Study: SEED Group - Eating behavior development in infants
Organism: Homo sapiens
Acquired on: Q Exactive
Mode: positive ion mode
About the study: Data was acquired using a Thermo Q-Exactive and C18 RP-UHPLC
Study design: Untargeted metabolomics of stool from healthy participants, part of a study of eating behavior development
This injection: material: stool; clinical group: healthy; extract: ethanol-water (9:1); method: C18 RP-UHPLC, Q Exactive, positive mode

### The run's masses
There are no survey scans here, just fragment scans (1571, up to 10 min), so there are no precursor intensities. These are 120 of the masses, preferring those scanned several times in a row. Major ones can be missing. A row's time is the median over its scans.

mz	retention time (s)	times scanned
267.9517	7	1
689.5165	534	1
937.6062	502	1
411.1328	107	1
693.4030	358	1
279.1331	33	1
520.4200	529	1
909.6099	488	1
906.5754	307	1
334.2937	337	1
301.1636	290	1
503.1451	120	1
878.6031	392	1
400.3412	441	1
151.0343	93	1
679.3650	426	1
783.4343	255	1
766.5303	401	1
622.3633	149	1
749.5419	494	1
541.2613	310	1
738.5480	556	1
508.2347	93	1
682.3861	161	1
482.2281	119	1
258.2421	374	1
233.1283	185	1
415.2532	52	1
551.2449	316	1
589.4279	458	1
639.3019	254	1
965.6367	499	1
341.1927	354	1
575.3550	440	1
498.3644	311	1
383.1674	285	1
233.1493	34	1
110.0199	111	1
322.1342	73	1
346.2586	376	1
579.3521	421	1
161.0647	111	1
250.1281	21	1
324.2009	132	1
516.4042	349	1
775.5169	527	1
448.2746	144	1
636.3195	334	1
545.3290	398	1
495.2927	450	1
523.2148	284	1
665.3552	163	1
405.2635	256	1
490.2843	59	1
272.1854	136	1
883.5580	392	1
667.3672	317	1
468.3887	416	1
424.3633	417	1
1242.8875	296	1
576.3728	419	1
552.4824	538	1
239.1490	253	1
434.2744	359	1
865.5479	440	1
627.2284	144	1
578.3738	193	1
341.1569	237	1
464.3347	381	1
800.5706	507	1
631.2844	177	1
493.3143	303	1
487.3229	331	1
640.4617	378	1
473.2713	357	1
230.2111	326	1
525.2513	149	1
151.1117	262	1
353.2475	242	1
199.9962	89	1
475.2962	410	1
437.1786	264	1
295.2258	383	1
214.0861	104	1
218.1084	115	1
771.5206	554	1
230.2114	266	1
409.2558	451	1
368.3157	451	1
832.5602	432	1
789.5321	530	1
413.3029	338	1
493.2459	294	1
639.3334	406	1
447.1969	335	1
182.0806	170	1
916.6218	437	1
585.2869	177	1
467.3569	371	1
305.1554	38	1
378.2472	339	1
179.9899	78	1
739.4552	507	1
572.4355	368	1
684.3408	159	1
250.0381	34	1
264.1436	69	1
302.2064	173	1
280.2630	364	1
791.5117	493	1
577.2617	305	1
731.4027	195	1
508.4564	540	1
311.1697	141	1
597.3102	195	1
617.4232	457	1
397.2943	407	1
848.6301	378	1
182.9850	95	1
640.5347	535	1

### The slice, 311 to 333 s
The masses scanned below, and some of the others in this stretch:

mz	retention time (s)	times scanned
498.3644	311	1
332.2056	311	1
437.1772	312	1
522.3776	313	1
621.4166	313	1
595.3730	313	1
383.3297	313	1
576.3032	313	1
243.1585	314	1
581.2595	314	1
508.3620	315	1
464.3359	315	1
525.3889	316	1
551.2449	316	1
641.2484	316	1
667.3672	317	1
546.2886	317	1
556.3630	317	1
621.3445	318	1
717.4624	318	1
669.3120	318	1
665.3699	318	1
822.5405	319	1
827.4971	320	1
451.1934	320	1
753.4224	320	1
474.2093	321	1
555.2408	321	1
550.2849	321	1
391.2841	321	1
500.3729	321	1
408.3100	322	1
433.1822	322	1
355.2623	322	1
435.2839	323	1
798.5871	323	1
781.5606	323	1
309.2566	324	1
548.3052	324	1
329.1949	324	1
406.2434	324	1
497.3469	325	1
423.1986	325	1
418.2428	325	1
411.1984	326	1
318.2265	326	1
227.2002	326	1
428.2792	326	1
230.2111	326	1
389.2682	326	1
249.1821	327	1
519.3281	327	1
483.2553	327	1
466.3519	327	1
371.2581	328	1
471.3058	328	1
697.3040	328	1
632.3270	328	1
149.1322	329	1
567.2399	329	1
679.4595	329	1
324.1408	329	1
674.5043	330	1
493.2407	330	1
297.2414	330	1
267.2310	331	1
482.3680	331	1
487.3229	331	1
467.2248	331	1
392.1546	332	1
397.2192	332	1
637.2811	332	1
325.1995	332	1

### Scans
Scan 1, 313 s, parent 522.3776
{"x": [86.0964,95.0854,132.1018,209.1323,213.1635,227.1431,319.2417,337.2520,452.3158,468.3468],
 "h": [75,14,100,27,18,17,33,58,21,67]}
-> Likely Leucocholic acid, CC(C)CC(NC(=O)CCC(C)C1CCC2C3C(O)CC4CC(O)CCC4(C)C3CC(O)C12C)C(=O)O or a close isomer (C30H51NO6, [M+H]+). Estimated probability 0.89.
Peaks: m/z 86.0964 C5H12N+; m/z 95.0854 C7H11+; m/z 132.1018 C6H14NO2+; m/z 209.1323 C16H17+; m/z 213.1635 C16H21+; m/z 227.1431 C16H19O+; m/z 452.3158 C29H42NO3+; m/z 468.3468 C30H46NO3+ (3 H2O lost)

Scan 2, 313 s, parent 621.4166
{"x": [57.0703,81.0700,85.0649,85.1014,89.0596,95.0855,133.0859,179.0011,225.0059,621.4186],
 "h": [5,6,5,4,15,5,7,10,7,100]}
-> [M+Na]+ of C30H62O11; a weak lead is CCCCCCCCCCOCCOCCOCCOCCOCCOCCOCCOCCOCCOCCO or something close to it. This scan alone may not settle the call. Estimated probability 0.61.
Peaks: m/z 57.0703 C4H9+; m/z 81.0700 C6H9+; m/z 85.0649 C5H9O+; m/z 85.1014 C6H13+; m/z 89.0596 C4H9O2+; m/z 95.0855 C7H11+; m/z 621.4186 C30H62NaO11+ precursor

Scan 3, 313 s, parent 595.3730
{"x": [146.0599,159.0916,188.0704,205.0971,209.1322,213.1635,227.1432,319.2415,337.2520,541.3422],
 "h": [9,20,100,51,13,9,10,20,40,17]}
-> C35H50N2O6, seen as [M+H]+. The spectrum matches Trp-CA, CC(CCC(=O)NC(Cc1c[nH]c2ccccc12)C(=O)O)C1CCC2C3C(O)CC4CC(O)CCC4(C)C3CC(O)C12C (MSI level 2).
Peaks: m/z 146.0599 C9H8NO+; m/z 159.0916 C10H11N2+ tryptophan immonium; m/z 188.0704 C11H10NO2+; m/z 205.0971 C11H13N2O2+; m/z 209.1322 C16H17+; m/z 213.1635 C16H21+; m/z 227.1432 C16H19O+; m/z 319.2415 C24H31+; m/z 337.2520 C24H33O+; m/z 541.3422 C35H45N2O3+ (3 H2O lost)

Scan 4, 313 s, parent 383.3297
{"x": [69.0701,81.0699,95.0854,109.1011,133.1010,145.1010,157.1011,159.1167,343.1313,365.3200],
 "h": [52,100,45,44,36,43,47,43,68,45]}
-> Ion formula C27H43O+; adduct and structure open. Estimated probability 1.00.
Peaks: m/z 69.0701 C5H9+; m/z 81.0699 C6H9+; m/z 95.0854 C7H11+; m/z 109.1011 C8H13+; m/z 145.1010 C11H13+; m/z 157.1011 C12H13+; m/z 159.1167 C12H15+; m/z 365.3200 C27H41+ (H2O lost)

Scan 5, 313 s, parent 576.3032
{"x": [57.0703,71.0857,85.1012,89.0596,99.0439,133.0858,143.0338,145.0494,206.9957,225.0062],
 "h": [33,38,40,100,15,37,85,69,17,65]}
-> Likely formula C24H46O12S ([M+NH4]+, ion C24H50NO12S+). Estimated probability 0.94.
Peaks: m/z 57.0703 C4H9+; m/z 71.0857 C5H11+; m/z 85.1012 C6H13+; m/z 89.0596 C4H9O2+; m/z 99.0439 C5H7O2+; m/z 143.0338 C6H7O4+; m/z 145.0494 C6H9O4+; m/z 206.9957 C6H7O6S+; m/z 225.0062 C6H9O7S+

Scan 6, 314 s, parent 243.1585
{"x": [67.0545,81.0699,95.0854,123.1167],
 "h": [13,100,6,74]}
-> Likely formula C13H22O4 ([M+H]+, ion C13H23O4+). Estimated probability 0.94.
Peaks: m/z 67.0545 C5H7+ (C8H16O4 lost); m/z 81.0699 C6H9+ (C7H14O4 lost); m/z 95.0854 C7H11+ (C6H12O4 lost); m/z 123.1167 C9H15+ (C4H8O4 lost)

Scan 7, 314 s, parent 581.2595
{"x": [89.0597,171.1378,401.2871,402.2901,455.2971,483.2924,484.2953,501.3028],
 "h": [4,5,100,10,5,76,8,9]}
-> Appears at about the same time as scan 5, and together they fit one molecule, C24H46O12S, as [M+NH4]+ there and [M+Na]+ here. That would make the ion C24H46NaO12S+.
Peaks: m/z 89.0597 C4H9O2+; m/z 171.1378 C10H19O2+; m/z 401.2871 C20H42NaO6+ (C4H4O6S lost); m/z 455.2971 C23H44NaO7+ (CH2O5S lost); m/z 483.2924 C24H44NaO8+ (H2O4S lost); m/z 501.3028 C24H46NaO9+ (SO3 lost)

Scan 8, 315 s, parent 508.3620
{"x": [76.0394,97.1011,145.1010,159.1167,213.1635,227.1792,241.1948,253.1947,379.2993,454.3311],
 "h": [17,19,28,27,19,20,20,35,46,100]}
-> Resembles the [M+H]+ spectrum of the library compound (CC(CCCNCC(=O)O)C1CCC2C3C(O)CC4CC(O)CCC4(C)C3CC(O)C12C, m/z 452.3370); the precursor differs by +C3H4O. (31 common, 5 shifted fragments) Likely C29H49NO6, observed as [M+H]+. Treat the relationship as a lead only.
Peaks: m/z 145.1010 C11H13+; m/z 159.1167 C12H15+; m/z 213.1635 C16H21+; m/z 227.1792 C17H23+; m/z 241.1948 C18H25+; m/z 253.1947 C19H25+; m/z 379.2993 C27H39O+; m/z 454.3311 C29H44NO3+ (3 H2O lost)

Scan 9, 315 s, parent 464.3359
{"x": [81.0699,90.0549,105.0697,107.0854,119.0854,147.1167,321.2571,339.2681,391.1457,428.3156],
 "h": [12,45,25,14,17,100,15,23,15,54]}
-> Likely Ala-DCA, CC(NC(=O)CCC(C)C1CCC2C3CCC4CC(O)CCC4(C)C3CC(O)C12C)C(=O)O or a close isomer (C27H45NO5, [M+H]+). Estimated probability 0.86. Class: Steroids and steroid derivatives.
Peaks: m/z 81.0699 C6H9+; m/z 90.0549 C3H8NO2+; m/z 105.0697 C8H9+; m/z 107.0854 C8H11+; m/z 119.0854 C9H11+; m/z 147.1167 C11H15+; m/z 321.2571 C24H33+; m/z 339.2681 C24H35O+; m/z 428.3156 C27H42NO3+ (2 H2O lost)

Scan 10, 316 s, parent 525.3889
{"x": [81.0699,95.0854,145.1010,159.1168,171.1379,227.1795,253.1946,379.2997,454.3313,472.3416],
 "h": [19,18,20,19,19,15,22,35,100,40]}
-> Comes out with scan 8, and together they fit one molecule, C29H49NO6, as [M+H]+ there and [M+NH4]+ here. The ion is then C29H53N2O6+.
Peaks: m/z 81.0699 C6H9+; m/z 95.0854 C7H11+; m/z 145.1010 C11H13+; m/z 159.1168 C12H15+; m/z 227.1795 C17H23+; m/z 253.1946 C19H25+; m/z 379.2997 C27H39O+; m/z 454.3313 C29H44NO3+; m/z 472.3416 C29H46NO4+ (2 H2O + NH3 lost)

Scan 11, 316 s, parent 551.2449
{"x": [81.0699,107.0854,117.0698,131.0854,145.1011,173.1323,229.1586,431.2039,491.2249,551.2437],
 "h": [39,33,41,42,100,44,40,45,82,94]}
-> Likely formula C26H40O11 ([M+Na]+, ion C26H40NaO11+). Estimated probability 0.99.
Peaks: m/z 81.0699 C6H9+; m/z 107.0854 C8H11+; m/z 117.0698 C9H9+; m/z 131.0854 C10H11+; m/z 145.1011 C11H13+; m/z 173.1323 C13H17+; m/z 229.1586 C16H21O+; m/z 491.2249 C24H36NaO9+ (C2H4O2 lost); m/z 551.2437 C26H40NaO11+ precursor

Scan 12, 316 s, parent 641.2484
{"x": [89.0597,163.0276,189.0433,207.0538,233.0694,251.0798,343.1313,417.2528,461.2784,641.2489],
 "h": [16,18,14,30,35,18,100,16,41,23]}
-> Small ions: 89.0597 C4H9O2+.

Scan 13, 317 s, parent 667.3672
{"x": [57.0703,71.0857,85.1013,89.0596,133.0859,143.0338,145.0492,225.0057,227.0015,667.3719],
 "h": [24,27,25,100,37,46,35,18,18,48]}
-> Small ions: 89.0596 C4H9O2+, 85.1013 C6H13+, 71.0857 C5H11+, 57.0703 C4H9+.

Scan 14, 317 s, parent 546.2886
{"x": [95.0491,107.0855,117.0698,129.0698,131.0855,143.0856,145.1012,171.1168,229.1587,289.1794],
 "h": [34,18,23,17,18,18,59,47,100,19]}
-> Elutes with scan 11, and the two masses fit one molecule, C26H40O11, as [M+Na]+ there and [M+NH4]+ here. That would make the ion C26H44NO11+.
Peaks: m/z 95.0491 C6H7O+; m/z 107.0855 C8H11+; m/z 117.0698 C9H9+; m/z 129.0698 C10H9+; m/z 131.0855 C10H11+; m/z 143.0856 C11H11+; m/z 145.1012 C11H13+; m/z 171.1168 C13H15+; m/z 229.1587 C16H21O+; m/z 289.1794 C18H25O3+

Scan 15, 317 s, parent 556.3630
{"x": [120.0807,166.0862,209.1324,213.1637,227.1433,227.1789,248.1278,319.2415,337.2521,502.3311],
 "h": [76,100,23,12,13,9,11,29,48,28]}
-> Level 2: Phe-CA | C33H49NO6 | [M+H]+ | CC(CCC(=O)NC(Cc1ccccc1)C(=O)O)C1CCC2C3C(O)CC4CC(O)CCC4(C)C3CC(O)C12C.
Peaks: m/z 120.0807 C8H10N+ phenylalanine immonium; m/z 166.0862 C9H12NO2+; m/z 209.1324 C16H17+; m/z 213.1637 C16H21+; m/z 227.1433 C16H19O+; m/z 227.1789 C17H23+; m/z 248.1278 C14H18NO3+; m/z 319.2415 C24H31+; m/z 337.2521 C24H33O+; m/z 502.3311 C33H44NO3+ (3 H2O lost)

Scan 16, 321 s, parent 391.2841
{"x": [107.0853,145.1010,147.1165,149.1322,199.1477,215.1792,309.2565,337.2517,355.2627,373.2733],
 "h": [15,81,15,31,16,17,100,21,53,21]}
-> 12-Ketolithocholic acid, C24H38O4, [M+H]+, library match (level 2). SMILES CC(CCC(=O)O)C1CCC2C3CCC4CC(O)CCC4(C)C3CC(=O)C12C.
Peaks: m/z 107.0853 C8H11+; m/z 145.1010 C11H13+; m/z 147.1165 C11H15+; m/z 149.1322 C11H17+; m/z 199.1477 C15H19+ (C9H20O4 lost); m/z 215.1792 C16H23+ (C8H16O4 lost); m/z 309.2565 C23H33+; m/z 337.2517 C24H33O+ (3 H2O lost); m/z 355.2627 C24H35O2+ (2 H2O lost); m/z 373.2733 C24H37O3+ (H2O lost)

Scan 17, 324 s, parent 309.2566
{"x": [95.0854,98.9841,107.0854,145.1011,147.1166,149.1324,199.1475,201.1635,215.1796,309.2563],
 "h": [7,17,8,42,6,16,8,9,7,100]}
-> Ion formula C23H33+; adduct and structure open. Possibly formed in the source. Estimated probability 0.98.
Peaks: m/z 95.0854 C7H11+; m/z 107.0854 C8H11+; m/z 145.1011 C11H13+ (C12H20 lost); m/z 147.1166 C11H15+ (C12H18 lost); m/z 149.1324 C11H17+ (C12H16 lost); m/z 199.1475 C15H19+ (C8H14 lost); m/z 201.1635 C15H21+ (C8H12 lost); m/z 215.1796 C16H23+ (C7H10 lost); m/z 309.2563 C23H33+ precursor

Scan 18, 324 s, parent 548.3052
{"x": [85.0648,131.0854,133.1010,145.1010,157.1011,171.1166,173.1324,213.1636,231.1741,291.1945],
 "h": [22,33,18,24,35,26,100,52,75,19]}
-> Likely formula C26H42O11 ([M+NH4]+, ion C26H46NO11+). Estimated probability 0.95.
Peaks: m/z 85.0648 C5H9O+; m/z 131.0854 C10H11+; m/z 145.1010 C11H13+; m/z 157.1011 C12H13+; m/z 171.1166 C13H15+; m/z 173.1324 C13H17+; m/z 213.1636 C16H21+; m/z 231.1741 C16H23O+; m/z 291.1945 C18H27O3+

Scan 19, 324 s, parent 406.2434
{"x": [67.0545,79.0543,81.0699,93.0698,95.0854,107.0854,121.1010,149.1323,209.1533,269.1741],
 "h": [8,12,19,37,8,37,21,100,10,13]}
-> Likely formula C19H32O8 ([M+NH4]+, ion C19H36NO8+). Estimated probability 1.00. Class: Carboxylic acids and derivatives.
Peaks: m/z 67.0545 C5H7+; m/z 79.0543 C6H7+; m/z 81.0699 C6H9+; m/z 93.0698 C7H9+; m/z 95.0854 C7H11+; m/z 107.0854 C8H11+; m/z 121.1010 C9H13+; m/z 149.1323 C11H17+; m/z 209.1533 C13H21O2+ (C6H15NO6 lost); m/z 269.1741 C15H25O4+ (C4H11NO4 lost)

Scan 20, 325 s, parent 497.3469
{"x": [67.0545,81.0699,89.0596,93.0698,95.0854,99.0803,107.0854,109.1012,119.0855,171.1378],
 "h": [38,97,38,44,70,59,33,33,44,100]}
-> Ion formula C28H49O7+; adduct and structure open. Another ion of the same compound would help confirm this. Estimated probability 0.94.
Peaks: m/z 67.0545 C5H7+; m/z 81.0699 C6H9+; m/z 93.0698 C7H9+; m/z 95.0854 C7H11+; m/z 99.0803 C6H11O+; m/z 107.0854 C8H11+; m/z 109.1012 C8H13+; m/z 119.0855 C9H11+; m/z 171.1378 C10H19O2+

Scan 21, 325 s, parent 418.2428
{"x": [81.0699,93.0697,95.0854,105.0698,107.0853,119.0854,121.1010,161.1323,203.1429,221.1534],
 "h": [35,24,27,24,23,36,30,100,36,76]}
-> Likely formula C20H32O8 ([M+NH4]+, ion C20H36NO8+). Estimated probability 1.00.
Peaks: m/z 81.0699 C6H9+; m/z 93.0697 C7H9+; m/z 95.0854 C7H11+; m/z 105.0698 C8H9+; m/z 107.0853 C8H11+; m/z 119.0854 C9H11+; m/z 121.1010 C9H13+; m/z 161.1323 C12H17+; m/z 203.1429 C14H19O+; m/z 221.1534 C14H21O2+ (C6H15NO6 lost)

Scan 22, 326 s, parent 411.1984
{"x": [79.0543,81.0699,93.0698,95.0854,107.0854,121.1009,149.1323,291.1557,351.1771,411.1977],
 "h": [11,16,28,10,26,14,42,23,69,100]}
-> Appears at about the same time as scan 19, and the two masses fit one molecule, C19H32O8, as [M+NH4]+ there and [M+Na]+ here. So this ion is probably C19H32NaO8+.
Peaks: m/z 79.0543 C6H7+; m/z 81.0699 C6H9+; m/z 93.0698 C7H9+; m/z 95.0854 C7H11+; m/z 107.0854 C8H11+; m/z 121.1009 C9H13+; m/z 149.1323 C11H17+; m/z 291.1557 C15H24NaO4+ (C4H8O4 lost); m/z 351.1771 C17H28NaO6+ (C2H4O2 lost); m/z 411.1977 C19H32NaO8+ precursor

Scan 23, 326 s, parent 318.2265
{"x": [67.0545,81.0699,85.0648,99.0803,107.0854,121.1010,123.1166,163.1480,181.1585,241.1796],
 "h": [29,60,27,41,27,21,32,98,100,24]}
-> Likely formula C16H28O5 ([M+NH4]+, ion C16H32NO5+). Estimated probability 0.92.
Peaks: m/z 67.0545 C5H7+; m/z 81.0699 C6H9+; m/z 85.0648 C5H9O+; m/z 99.0803 C6H11O+; m/z 107.0854 C8H11+; m/z 121.1010 C9H13+; m/z 123.1166 C9H15+ (C7H17NO5 lost); m/z 163.1480 C12H19+; m/z 181.1585 C12H21O+ (C4H11NO4 lost); m/z 241.1796 C14H25O3+ (C2H7NO2 lost)

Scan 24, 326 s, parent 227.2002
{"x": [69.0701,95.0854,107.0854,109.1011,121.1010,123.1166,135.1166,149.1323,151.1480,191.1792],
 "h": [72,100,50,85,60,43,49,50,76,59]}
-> Likely formula C14H26O2 ([M+H]+, ion C14H27O2+). Estimated probability 0.95.
Peaks: m/z 69.0701 C5H9+ (C9H18O2 lost); m/z 95.0854 C7H11+ (C7H16O2 lost); m/z 107.0854 C8H11+; m/z 109.1011 C8H13+ (C6H14O2 lost); m/z 121.1010 C9H13+; m/z 123.1166 C9H15+ (C5H12O2 lost); m/z 149.1323 C11H17+; m/z 151.1480 C11H19+ (C3H8O2 lost); m/z 191.1792 C14H23+ (2 H2O lost)

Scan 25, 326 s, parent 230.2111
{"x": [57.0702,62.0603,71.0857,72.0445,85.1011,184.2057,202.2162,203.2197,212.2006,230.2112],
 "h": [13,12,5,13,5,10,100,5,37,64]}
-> Likely formula C13H27NO2 ([M+H]+, ion C13H28NO2+). Estimated probability 0.95.
Peaks: m/z 57.0702 C4H9+ (C9H19NO2 lost); m/z 62.0603 C2H8NO+ (C11H20O lost); m/z 71.0857 C5H11+ (C8H17NO2 lost); m/z 72.0445 C3H6NO+ (C10H22O lost); m/z 85.1011 C6H13+ (C7H15NO2 lost); m/z 184.2057 C12H26N+ (CH2O2 lost); m/z 202.2162 C12H28NO+ (CO lost); m/z 212.2006 C13H26NO+ (H2O lost); m/z 230.2112 C13H28NO2+ precursor

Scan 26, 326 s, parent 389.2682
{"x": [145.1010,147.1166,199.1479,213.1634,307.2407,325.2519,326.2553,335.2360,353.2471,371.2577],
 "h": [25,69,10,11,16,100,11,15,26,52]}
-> Ion formula C24H37O4+; adduct and structure open. Estimated probability 1.00. Class: Steroids and steroid derivatives.
Peaks: m/z 145.1010 C11H13+; m/z 147.1166 C11H15+; m/z 199.1479 C15H19+ (C9H18O4 lost); m/z 213.1634 C16H21+ (C8H16O4 lost); m/z 307.2407 C23H31+; m/z 325.2519 C23H33O+ (CH2O2 + H2O lost); m/z 335.2360 C24H31O+ (3 H2O lost); m/z 353.2471 C24H33O2+ (2 H2O lost); m/z 371.2577 C24H35O3+ (H2O lost)

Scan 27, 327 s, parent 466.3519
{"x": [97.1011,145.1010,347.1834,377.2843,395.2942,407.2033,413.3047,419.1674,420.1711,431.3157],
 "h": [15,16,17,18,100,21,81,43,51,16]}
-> Ion formula C27H48NO5+; adduct and structure open. Estimated probability 0.99. Class: Steroids and steroid derivatives.
Peaks: m/z 97.1011 C7H13+; m/z 145.1010 C11H13+; m/z 377.2843 C27H37O+; m/z 395.2942 C27H39O2+; m/z 413.3047 C27H41O3+ (2 H2O + NH3 lost); m/z 431.3157 C27H43O4+ (H2O + NH3 lost)

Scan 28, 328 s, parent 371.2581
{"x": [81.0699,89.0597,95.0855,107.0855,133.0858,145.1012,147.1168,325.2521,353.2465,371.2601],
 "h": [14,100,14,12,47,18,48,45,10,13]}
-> Ion formula C24H35O3+; adduct and structure open. Estimated probability 1.00.
Chance of each structure for C24H36O4 [M+H-H2O]+: 26% 3,12-Diketocholanic acid, CC(CCC(=O)O)C1CCC2C3CCC4CC(=O)CCC4(C)C3CC(=O)C12C; 74% none of these
Peaks: m/z 81.0699 C6H9+; m/z 95.0855 C7H11+; m/z 107.0855 C8H11+; m/z 145.1012 C11H13+; m/z 147.1168 C11H15+; m/z 325.2521 C23H33O+ (CH2O2 lost); m/z 353.2465 C24H33O2+ (H2O lost); m/z 371.2601 C24H35O3+ precursor

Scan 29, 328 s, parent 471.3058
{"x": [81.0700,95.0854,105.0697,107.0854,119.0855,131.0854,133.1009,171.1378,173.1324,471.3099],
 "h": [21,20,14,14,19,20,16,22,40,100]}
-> Tentative composition C27H44NaO5+. Estimated probability 0.70.
Peaks: m/z 81.0700 C6H9+; m/z 95.0854 C7H11+; m/z 105.0697 C8H9+; m/z 107.0854 C8H11+; m/z 119.0855 C9H11+; m/z 131.0854 C10H11+; m/z 171.1378 C10H19O2+; m/z 173.1324 C13H17+; m/z 471.3099 C27H44NaO5+ precursor

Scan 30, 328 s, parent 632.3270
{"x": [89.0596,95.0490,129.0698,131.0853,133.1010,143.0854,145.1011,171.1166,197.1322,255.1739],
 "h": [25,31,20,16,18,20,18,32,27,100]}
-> Likely formula C30H46O13 ([M+NH4]+, ion C30H50NO13+). Estimated probability 0.96.
Peaks: m/z 89.0596 C4H9O2+; m/z 95.0490 C6H7O+; m/z 129.0698 C10H9+; m/z 131.0853 C10H11+; m/z 143.0854 C11H11+; m/z 145.1011 C11H13+; m/z 171.1166 C13H15+; m/z 197.1322 C15H17+; m/z 255.1739 C18H23O+

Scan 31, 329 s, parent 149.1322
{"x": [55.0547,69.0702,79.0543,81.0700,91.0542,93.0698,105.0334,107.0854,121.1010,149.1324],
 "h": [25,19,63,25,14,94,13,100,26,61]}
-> Ion formula C11H17+; adduct and structure open. Estimated probability 1.00.
Peaks: m/z 55.0547 C4H7+ (C7H10 lost); m/z 69.0702 C5H9+ (C6H8 lost); m/z 79.0543 C6H7+ (C5H10 lost); m/z 81.0700 C6H9+ (C5H8 lost); m/z 91.0542 C7H7+ (C4H10 lost); m/z 93.0698 C7H9+ (C4H8 lost); m/z 107.0854 C8H11+ (C3H6 lost); m/z 121.1010 C9H13+ (C2H4 lost); m/z 149.1324 C11H17+ precursor

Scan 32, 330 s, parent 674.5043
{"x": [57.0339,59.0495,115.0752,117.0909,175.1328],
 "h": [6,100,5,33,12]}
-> Best structure, with high confidence: PPG (11), CC(O)COC(C)COC(C)COC(C)COC(C)COC(C)COC(C)COC(C)COC(C)COC(C)COC(C)CO (C33H68O12, [M+NH4]+). Estimated probability 0.94. Class: Organooxygen compounds.
Chance of each structure for C33H68O12 [M+NH4]+: 94% PPG (11), CC(O)COC(C)COC(C)COC(C)COC(C)COC(C)COC(C)COC(C)COC(C)COC(C)COC(C)CO; 6% none of these
Peaks: m/z 57.0339 C3H5O+; m/z 59.0495 C3H7O+; m/z 115.0752 C6H11O2+; m/z 117.0909 C6H13O2+; m/z 175.1328 C9H19O3+

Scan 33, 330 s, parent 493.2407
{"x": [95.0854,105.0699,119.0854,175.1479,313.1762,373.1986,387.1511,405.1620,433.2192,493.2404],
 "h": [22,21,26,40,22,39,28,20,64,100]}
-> Likely formula C24H38O9 ([M+Na]+, ion C24H38NaO9+). Estimated probability 0.91.
Peaks: m/z 95.0854 C7H11+; m/z 105.0699 C8H9+; m/z 119.0854 C9H11+; m/z 175.1479 C13H19+; m/z 313.1762 C18H26NaO3+ (C6H12O6 lost); m/z 433.2192 C22H34NaO7+ (C2H4O2 lost); m/z 493.2404 C24H38NaO9+ precursor

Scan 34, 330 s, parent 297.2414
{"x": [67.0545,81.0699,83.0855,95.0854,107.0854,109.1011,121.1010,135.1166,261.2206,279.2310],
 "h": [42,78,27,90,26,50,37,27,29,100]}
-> Ion formula C18H33O3+; adduct and structure open. Estimated probability 1.00.
Peaks: m/z 67.0545 C5H7+; m/z 81.0699 C6H9+; m/z 83.0855 C6H11+; m/z 95.0854 C7H11+; m/z 107.0854 C8H11+ (C10H22O3 lost); m/z 109.1011 C8H13+ (C10H20O3 lost); m/z 121.1010 C9H13+ (C9H20O3 lost); m/z 135.1166 C10H15+ (C8H18O3 lost); m/z 261.2206 C18H29O+ (2 H2O lost); m/z 279.2310 C18H31O2+ (H2O lost)

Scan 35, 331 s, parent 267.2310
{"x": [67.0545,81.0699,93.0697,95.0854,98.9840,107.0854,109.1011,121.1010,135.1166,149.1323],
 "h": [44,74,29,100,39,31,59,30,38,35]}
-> Ion formula C17H31O2+; adduct and structure open. Estimated probability 1.00.
Peaks: m/z 67.0545 C5H7+; m/z 81.0699 C6H9+ (C11H22O2 lost); m/z 93.0697 C7H9+ (C10H22O2 lost); m/z 95.0854 C7H11+ (C10H20O2 lost); m/z 107.0854 C8H11+ (C9H20O2 lost); m/z 109.1011 C8H13+ (C9H18O2 lost); m/z 121.1010 C9H13+ (C8H18O2 lost); m/z 135.1166 C10H15+ (C7H16O2 lost); m/z 149.1323 C11H17+ (C6H14O2 lost)

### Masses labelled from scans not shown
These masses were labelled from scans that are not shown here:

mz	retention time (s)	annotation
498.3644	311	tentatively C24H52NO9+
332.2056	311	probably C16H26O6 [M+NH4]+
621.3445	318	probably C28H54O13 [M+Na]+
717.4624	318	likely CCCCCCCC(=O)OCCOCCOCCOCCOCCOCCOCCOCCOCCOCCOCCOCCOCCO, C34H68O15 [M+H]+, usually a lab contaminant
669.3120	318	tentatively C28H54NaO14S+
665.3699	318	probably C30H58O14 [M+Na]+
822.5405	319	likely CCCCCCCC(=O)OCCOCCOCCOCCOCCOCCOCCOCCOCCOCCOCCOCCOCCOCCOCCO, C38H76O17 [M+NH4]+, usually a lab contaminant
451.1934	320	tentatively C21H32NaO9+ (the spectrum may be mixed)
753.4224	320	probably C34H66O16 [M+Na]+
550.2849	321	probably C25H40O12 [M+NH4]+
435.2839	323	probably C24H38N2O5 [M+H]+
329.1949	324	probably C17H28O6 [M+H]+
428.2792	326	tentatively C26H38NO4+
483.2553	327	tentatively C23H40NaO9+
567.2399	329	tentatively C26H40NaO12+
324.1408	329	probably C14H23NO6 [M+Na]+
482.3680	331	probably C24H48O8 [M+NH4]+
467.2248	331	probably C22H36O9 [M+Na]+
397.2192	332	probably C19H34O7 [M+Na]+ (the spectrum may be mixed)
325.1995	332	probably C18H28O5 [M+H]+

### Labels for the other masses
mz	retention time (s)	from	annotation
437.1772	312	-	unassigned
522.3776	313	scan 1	likely Leucocholic acid or an isomer, C30H51NO6 [M+H]+
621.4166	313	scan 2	tentatively CCCCCCCCCCOCCOCCOCCOCCOCCOCCOCCOCCOCCOCCO or an isomer, C30H62O11 [M+Na]+, usually a lab contaminant
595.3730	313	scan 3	putatively Trp-CA, C35H50N2O6 [M+H]+
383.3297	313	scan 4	C27H43O+
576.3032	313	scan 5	probably C24H46O12S [M+NH4]+
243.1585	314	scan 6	probably C13H22O4 [M+H]+
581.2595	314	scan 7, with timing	probably [M+Na]+ of the molecule that gives 576.3032 (C24H46O12S)
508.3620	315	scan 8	probably C29H49NO6 [M+H]+
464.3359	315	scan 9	likely Ala-DCA or an isomer, C27H45NO5 [M+H]+
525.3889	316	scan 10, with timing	probably [M+NH4]+ of the molecule that gives 508.3620 (C29H49NO6)
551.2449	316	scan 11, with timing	probably [M+Na]+ of the molecule that gives 546.2886 (C26H40O11)
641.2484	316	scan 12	unassigned
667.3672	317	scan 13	unassigned
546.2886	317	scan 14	probably C26H40O11 [M+NH4]+
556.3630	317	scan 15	putatively Phe-CA, C33H49NO6 [M+H]+
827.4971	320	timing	probably [M+Na]+ of the molecule that gives 822.5405 (C38H76O17), usually a lab contaminant
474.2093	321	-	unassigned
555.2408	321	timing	probably [M+Na]+ of the molecule that gives 550.2849 (C25H40O12)
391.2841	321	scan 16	putatively 12-Ketolithocholic acid, C24H38O4 [M+H]+
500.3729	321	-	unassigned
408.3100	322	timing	probably [M+NH4]+ of the molecule that gives 391.2841 (putatively 12-Ketolithocholic acid)
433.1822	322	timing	probably [M+2Na-H]+ of the molecule that gives 406.2434 (C19H32O8)
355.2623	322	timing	probably [M+H-2H2O]+ of the molecule that gives 391.2841 (putatively 12-Ketolithocholic acid)
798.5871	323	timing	probably [2M+NH4]+ of the molecule that gives 391.2841 (putatively 12-Ketolithocholic acid)
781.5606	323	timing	probably [2M+H]+ of the molecule that gives 391.2841 (putatively 12-Ketolithocholic acid)
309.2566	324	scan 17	probably C23H33+
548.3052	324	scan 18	probably C26H42O11 [M+NH4]+
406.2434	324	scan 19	probably C19H32O8 [M+NH4]+
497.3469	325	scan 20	probably C28H49O7+
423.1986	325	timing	probably [M+Na]+ of the molecule that gives 418.2428 (C20H32O8)
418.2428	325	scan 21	probably C20H32O8 [M+NH4]+
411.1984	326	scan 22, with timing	probably [M+Na]+ of the molecule that gives 406.2434 (C19H32O8)
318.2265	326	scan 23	probably C16H28O5 [M+NH4]+
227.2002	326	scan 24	probably C14H26O2 [M+H]+
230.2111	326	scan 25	probably C13H27NO2 [M+H]+
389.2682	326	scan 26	C24H37O4+
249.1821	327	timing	probably [M+Na]+ of the molecule that gives 227.2002 (C14H26O2)
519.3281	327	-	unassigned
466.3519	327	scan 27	C27H48NO5+
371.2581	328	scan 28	C24H35O3+
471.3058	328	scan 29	tentatively C27H44NaO5+
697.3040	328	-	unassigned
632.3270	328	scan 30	probably C30H46O13 [M+NH4]+
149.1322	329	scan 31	C11H17+
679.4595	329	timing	probably [M+Na]+ of the molecule that gives 674.5043 (PPG (11)), usually a lab contaminant
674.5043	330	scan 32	PPG (11), C33H68O12 [M+NH4]+, usually a lab contaminant
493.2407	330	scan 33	probably C24H38O9 [M+Na]+
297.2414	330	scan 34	C18H33O3+
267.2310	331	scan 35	C17H31O2+
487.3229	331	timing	probably [M+Na]+ of the molecule that gives 482.3680 (C24H48O8)
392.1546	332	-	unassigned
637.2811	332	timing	probably [M+Na]+ of the molecule that gives 632.3270 (C30H46O13)

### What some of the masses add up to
- At 313 s, 2 masses probably come from one molecule, C24H46O12S: 576.3032 [M+NH4]+ and 581.2595 [M+Na]+.
- At 315 s, 2 masses probably come from one molecule, C29H49NO6: 508.3620 [M+H]+ and 525.3889 [M+NH4]+.
- At 317 s, 2 masses probably come from one molecule, C26H40O11: 546.2886 [M+NH4]+ and 551.2449 [M+Na]+.
- At 319 s, 2 masses probably come from one molecule, likely CCCCCCCC(=O)OCCOCCOCCOCCOCCOCCOCCOCCOCCOCCOCCOCCOCCOCCOCCO (C38H76O17), usually a lab contaminant: 822.5405 [M+NH4]+ and 827.4971 [M+Na]+.
- At 321 s, 2 masses probably come from one molecule, C25H40O12: 550.2849 [M+NH4]+ and 555.2408 [M+Na]+.
- At 321 s, 5 masses probably come from one molecule, putatively 12-Ketolithocholic acid (C24H38O4): 391.2841 [M+H]+, 408.3100 [M+NH4]+, 355.2623 [M+H-2H2O]+, 781.5606 [2M+H]+ and 798.5871 [2M+NH4]+.
- At 324 s, 3 masses probably come from one molecule, C19H32O8: 406.2434 [M+NH4]+, 411.1984 [M+Na]+ and 433.1822 [M+2Na-H]+.
- At 325 s, 2 masses probably come from one molecule, C20H32O8: 418.2428 [M+NH4]+ and 423.1986 [M+Na]+.
- At 326 s, 2 masses probably come from one molecule, C14H26O2: 227.2002 [M+H]+ and 249.1821 [M+Na]+.
- At 328 s, 2 masses probably come from one molecule, C30H46O13: 632.3270 [M+NH4]+ and 637.2811 [M+Na]+.
- At 330 s, 2 masses probably come from one molecule, PPG (11) (C33H68O12), usually a lab contaminant: 674.5043 [M+NH4]+ and 679.4595 [M+Na]+.
- At 331 s, 2 masses probably come from one molecule, C24H48O8: 482.3680 [M+NH4]+ and 487.3229 [M+Na]+.